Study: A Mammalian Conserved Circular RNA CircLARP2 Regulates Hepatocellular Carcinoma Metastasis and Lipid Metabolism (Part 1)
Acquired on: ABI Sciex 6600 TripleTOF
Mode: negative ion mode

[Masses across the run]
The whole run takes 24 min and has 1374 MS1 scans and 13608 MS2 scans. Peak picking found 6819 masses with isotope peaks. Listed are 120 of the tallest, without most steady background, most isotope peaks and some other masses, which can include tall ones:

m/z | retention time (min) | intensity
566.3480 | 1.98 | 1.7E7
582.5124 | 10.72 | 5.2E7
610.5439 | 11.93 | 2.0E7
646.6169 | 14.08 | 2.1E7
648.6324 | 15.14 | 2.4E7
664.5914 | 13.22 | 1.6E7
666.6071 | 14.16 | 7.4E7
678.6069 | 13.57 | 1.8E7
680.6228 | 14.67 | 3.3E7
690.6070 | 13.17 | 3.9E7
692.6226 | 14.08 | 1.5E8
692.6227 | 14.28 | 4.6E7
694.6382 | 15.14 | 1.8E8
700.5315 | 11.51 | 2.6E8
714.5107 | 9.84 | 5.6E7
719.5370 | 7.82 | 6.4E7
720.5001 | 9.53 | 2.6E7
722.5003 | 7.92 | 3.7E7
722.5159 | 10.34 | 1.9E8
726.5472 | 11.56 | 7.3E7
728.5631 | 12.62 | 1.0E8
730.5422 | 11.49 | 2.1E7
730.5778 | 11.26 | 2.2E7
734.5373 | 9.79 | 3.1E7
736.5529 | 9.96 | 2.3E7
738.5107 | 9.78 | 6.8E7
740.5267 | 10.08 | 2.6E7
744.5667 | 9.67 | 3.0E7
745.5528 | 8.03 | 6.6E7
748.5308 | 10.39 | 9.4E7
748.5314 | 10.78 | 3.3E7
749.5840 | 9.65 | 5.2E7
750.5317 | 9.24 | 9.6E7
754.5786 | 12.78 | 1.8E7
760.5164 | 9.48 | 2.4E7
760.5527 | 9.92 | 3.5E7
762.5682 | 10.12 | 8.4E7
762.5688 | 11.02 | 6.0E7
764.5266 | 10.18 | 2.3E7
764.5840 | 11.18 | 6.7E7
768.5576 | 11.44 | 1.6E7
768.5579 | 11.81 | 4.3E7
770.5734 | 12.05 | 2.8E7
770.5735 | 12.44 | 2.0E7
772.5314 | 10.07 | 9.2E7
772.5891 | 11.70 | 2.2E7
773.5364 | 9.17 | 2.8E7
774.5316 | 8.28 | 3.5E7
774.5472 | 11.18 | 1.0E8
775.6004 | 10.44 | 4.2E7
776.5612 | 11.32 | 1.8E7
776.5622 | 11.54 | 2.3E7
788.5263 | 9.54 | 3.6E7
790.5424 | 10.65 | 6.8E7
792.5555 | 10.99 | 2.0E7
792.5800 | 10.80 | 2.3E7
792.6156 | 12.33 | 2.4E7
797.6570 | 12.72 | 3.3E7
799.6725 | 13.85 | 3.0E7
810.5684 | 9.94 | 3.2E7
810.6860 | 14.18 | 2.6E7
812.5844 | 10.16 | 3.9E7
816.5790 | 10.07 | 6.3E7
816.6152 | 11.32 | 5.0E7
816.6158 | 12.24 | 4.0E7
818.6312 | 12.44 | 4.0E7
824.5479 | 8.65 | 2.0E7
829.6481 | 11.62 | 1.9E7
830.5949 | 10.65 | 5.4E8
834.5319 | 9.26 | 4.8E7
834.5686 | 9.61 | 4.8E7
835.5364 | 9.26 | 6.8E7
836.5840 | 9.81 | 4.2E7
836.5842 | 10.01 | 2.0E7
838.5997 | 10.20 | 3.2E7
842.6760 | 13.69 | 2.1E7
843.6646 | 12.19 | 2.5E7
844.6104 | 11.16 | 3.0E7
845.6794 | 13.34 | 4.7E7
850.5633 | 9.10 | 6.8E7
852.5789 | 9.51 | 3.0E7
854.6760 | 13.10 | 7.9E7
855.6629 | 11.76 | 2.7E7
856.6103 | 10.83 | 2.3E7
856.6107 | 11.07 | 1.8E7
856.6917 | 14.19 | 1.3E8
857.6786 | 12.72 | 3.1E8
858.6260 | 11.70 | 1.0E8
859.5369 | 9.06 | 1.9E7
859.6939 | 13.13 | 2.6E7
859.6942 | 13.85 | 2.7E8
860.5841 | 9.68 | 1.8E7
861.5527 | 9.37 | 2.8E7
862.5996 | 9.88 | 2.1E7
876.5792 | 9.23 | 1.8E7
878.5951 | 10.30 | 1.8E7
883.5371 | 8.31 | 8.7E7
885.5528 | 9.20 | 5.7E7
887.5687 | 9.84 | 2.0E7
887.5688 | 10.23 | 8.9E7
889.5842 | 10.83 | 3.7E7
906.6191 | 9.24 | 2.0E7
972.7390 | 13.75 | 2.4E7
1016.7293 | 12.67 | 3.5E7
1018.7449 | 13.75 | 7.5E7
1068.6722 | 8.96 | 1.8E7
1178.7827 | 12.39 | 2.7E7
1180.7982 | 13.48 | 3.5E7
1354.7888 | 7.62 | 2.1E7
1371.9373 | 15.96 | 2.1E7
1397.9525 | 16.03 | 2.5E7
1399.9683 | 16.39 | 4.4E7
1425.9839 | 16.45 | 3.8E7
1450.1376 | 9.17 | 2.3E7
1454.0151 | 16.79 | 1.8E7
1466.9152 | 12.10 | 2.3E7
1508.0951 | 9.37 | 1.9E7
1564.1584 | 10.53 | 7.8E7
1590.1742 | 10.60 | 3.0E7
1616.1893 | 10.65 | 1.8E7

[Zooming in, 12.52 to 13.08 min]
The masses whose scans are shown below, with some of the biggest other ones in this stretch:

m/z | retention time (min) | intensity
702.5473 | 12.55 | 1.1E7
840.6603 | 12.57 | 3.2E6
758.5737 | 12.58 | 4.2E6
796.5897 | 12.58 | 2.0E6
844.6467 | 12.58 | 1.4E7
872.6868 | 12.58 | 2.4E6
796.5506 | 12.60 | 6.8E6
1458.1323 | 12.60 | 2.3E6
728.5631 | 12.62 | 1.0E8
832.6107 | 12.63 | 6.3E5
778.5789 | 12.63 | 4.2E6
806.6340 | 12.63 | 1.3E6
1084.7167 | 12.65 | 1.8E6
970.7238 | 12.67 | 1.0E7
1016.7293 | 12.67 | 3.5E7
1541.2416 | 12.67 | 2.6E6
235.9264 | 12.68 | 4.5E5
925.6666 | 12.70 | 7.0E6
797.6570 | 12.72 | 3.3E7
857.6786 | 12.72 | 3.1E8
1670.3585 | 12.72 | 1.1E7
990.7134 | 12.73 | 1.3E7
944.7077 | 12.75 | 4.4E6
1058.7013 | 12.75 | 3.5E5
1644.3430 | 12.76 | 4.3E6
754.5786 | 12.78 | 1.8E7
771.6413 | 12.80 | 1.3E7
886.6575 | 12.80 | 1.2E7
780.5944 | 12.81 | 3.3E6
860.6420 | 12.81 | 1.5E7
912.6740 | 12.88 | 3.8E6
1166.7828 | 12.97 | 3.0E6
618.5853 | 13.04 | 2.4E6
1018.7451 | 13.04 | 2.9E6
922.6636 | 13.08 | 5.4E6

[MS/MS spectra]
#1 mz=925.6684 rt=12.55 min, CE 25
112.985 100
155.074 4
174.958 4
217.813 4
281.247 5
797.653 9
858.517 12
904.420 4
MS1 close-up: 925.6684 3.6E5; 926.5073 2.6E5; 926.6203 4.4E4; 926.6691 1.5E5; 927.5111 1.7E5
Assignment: Best ion formula, uncertain: C49H95N2NaO10P-. Another ion of the same compound would help confirm this.

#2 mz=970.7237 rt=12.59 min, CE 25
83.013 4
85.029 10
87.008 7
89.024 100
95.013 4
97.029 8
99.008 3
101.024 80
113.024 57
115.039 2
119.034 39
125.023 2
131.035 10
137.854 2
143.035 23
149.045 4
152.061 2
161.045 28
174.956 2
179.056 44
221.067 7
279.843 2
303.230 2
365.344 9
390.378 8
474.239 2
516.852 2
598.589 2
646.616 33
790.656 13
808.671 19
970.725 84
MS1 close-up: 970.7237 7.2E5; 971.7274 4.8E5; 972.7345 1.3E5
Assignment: Ion formula C54H100NO13-; adduct and structure open.

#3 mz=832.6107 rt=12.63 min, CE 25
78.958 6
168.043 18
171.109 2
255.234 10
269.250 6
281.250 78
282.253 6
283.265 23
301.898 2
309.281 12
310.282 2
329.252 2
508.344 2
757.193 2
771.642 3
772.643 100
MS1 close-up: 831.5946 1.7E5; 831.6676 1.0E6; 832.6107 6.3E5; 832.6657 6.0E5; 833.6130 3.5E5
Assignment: Ion formula C45H87NO10P-; adduct and structure open. Likely class: Glycerophospholipids.

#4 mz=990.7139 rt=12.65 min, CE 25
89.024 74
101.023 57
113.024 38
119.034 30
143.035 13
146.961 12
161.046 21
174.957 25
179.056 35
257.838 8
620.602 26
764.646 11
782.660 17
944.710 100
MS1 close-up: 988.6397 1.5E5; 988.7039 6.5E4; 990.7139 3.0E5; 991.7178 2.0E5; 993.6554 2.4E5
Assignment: Ion formula C53H100NO15-; adduct and structure open.

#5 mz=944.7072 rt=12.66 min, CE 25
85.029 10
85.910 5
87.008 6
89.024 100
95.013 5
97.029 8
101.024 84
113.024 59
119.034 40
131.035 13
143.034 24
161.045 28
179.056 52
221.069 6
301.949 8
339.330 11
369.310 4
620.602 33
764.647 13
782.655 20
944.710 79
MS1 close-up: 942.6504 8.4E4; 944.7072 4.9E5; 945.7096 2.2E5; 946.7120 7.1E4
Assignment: Appears at about the same time as scan 4, and the two masses fit one molecule, C52H99NO13, as [M+HCOO]- there and [M-H]- here. The ion is then C52H98NO13-.

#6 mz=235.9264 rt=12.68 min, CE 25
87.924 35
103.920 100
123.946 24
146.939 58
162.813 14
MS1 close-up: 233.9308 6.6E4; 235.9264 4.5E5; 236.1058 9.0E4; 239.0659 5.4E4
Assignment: Reads as inorganic or metal-containing ion.

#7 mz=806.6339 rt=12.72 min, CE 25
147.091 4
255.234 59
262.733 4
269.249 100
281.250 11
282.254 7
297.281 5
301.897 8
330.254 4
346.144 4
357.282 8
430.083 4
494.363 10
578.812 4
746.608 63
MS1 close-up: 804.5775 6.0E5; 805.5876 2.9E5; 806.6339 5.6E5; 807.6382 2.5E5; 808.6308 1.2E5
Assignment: A weak lead: PC O-35:0, C43H88NO7P, [M+HCOO]-.

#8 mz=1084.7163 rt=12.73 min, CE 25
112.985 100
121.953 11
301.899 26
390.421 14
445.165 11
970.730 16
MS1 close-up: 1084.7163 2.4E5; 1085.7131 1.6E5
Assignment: Comes out with scan 2, and the two masses fit one molecule, C54H101NO13, as [M-H]- there and [M+CF3COO]- here. Going by this scan only: Ion formula C56H103NNaO17-; adduct and structure open. Another ion of the same compound would help confirm this.

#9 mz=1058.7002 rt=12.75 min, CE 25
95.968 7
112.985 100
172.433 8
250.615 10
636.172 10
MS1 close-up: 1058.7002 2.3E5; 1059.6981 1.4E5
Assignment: Elutes with scan 4, and together they fit one molecule, C52H99NO13, as [M+HCOO]- there and [M+HCOO+HCOONa]- here. So this ion is probably C54H101NNaO17-.

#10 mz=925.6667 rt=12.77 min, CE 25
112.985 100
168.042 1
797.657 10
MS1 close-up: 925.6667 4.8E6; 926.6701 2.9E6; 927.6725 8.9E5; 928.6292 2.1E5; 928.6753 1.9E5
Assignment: Ion formula C49H95N2NaO10P-; adduct and structure open. Another ion of the same compound would help confirm this.

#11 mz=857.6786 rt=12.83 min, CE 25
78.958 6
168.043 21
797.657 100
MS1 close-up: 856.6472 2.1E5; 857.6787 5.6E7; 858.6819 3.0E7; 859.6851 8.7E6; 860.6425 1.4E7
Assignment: [M+HCOO]- of SM 42:2;O2, C47H93N2O6P.

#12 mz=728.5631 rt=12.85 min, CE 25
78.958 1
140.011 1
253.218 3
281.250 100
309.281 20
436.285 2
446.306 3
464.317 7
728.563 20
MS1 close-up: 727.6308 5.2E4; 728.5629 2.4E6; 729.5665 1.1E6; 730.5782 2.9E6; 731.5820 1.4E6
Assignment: Ion C41H79NO7P-, likely [M-H]- of C41H80NO7P; structure open. Likely class: Glycerophospholipids.

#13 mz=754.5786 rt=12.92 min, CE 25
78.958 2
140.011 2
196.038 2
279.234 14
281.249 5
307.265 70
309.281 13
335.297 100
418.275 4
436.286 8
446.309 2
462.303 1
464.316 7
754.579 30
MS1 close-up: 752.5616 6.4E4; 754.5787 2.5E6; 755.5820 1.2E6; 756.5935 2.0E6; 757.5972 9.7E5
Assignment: Ion formula C43H81NO7P-; adduct and structure open. Likely class: Glycerophospholipids.

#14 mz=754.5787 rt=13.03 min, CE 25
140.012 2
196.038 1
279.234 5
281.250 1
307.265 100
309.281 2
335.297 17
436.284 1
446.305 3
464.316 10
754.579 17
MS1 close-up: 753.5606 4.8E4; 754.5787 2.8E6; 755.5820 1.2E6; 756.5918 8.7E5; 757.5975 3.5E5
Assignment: Ion formula C43H81NO7P-; adduct and structure open. Likely class: Glycerophospholipids.

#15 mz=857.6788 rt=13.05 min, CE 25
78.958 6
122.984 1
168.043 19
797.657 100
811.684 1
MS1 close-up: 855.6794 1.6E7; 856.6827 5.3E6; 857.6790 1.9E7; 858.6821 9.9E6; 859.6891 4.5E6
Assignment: Fragments are those of a sphingomyelin. Mass fits SM 42:2;O2, C47H93N2O6P, as [M+HCOO]-. Only the total of carbons and double bonds is known.

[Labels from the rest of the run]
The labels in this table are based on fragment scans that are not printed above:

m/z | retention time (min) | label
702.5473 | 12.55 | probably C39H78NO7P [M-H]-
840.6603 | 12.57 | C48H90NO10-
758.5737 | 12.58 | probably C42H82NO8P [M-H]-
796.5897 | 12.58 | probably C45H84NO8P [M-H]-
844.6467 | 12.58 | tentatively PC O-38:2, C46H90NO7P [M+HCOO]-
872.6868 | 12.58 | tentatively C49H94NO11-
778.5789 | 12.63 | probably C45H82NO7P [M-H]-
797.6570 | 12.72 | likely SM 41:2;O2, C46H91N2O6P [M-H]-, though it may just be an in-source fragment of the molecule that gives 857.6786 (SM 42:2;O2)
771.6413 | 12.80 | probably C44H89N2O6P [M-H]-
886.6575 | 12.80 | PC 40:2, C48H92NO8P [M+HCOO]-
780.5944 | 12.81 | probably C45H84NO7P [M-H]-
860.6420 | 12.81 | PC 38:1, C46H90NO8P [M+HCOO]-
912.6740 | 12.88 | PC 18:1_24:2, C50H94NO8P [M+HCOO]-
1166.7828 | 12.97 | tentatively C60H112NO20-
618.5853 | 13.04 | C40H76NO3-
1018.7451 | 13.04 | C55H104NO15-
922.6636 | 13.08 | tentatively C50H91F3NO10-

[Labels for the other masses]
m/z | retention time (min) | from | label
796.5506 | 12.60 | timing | probably [M-H+HCOONa]- of the molecule that gives 728.5631 (C41H80NO7P)
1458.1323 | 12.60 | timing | probably [2M-H]- of the molecule that gives 728.5631 (C41H80NO7P)
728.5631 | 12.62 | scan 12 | probably C41H80NO7P [M-H]-
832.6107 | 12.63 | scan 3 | C45H87NO10P-
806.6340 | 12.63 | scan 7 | tentatively PC O-35:0, C43H88NO7P [M+HCOO]-
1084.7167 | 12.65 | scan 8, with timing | probably C56H103NNaO17-, though it may just be [M+CF3COO]- of the molecule that gives 970.7238 (C54H101NO13)
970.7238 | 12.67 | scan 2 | probably C54H100NO13-, which with 1016.7293 fits [M-H]- of C54H101NO13
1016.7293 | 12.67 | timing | probably [M+HCOO]- of the molecule that gives 970.7238 (C54H101NO13)
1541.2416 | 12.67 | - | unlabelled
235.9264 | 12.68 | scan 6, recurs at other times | probably an inorganic or metal-containing ion (perhaps background, or a peak's tail)
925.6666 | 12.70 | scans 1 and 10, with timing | probably [M+HCOO+HCOONa]- of the molecule that gives 857.6786 (SM 42:2;O2)
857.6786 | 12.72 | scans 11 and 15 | SM 42:2;O2, C47H93N2O6P [M+HCOO]-
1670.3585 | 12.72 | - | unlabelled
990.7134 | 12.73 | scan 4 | probably C53H100NO15-, which with 944.7077 and 1058.7013 fits [M+HCOO]- of C52H99NO13
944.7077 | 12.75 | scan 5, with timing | probably [M-H]- of the molecule that gives 990.7134 (C52H99NO13)
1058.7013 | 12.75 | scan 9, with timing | probably [M+HCOO+HCOONa]- of the molecule that gives 990.7134 (C52H99NO13)
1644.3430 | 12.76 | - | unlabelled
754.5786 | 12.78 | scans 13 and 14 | C43H81NO7P-

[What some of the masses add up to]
- At 12.62 min, 3 masses probably come from one molecule, C41H80NO7P: 728.5631 [M-H]-, 796.5506 [M-H+HCOONa]- and 1458.1323 [2M-H]-.
- At 12.67 min, 2 masses probably come from one molecule, C54H101NO13: 970.7238 [M-H]- and 1016.7293 [M+HCOO]-.
- At 12.72 min, 2 masses probably come from one molecule, SM 42:2;O2 (C47H93N2O6P): 857.6786 [M+HCOO]- and 925.6666 [M+HCOO+HCOONa]-.
- At 12.73 min, 3 masses probably come from one molecule, C52H99NO13: 990.7134 [M+HCOO]-, 944.7077 [M-H]- and 1058.7013 [M+HCOO+HCOONa]-.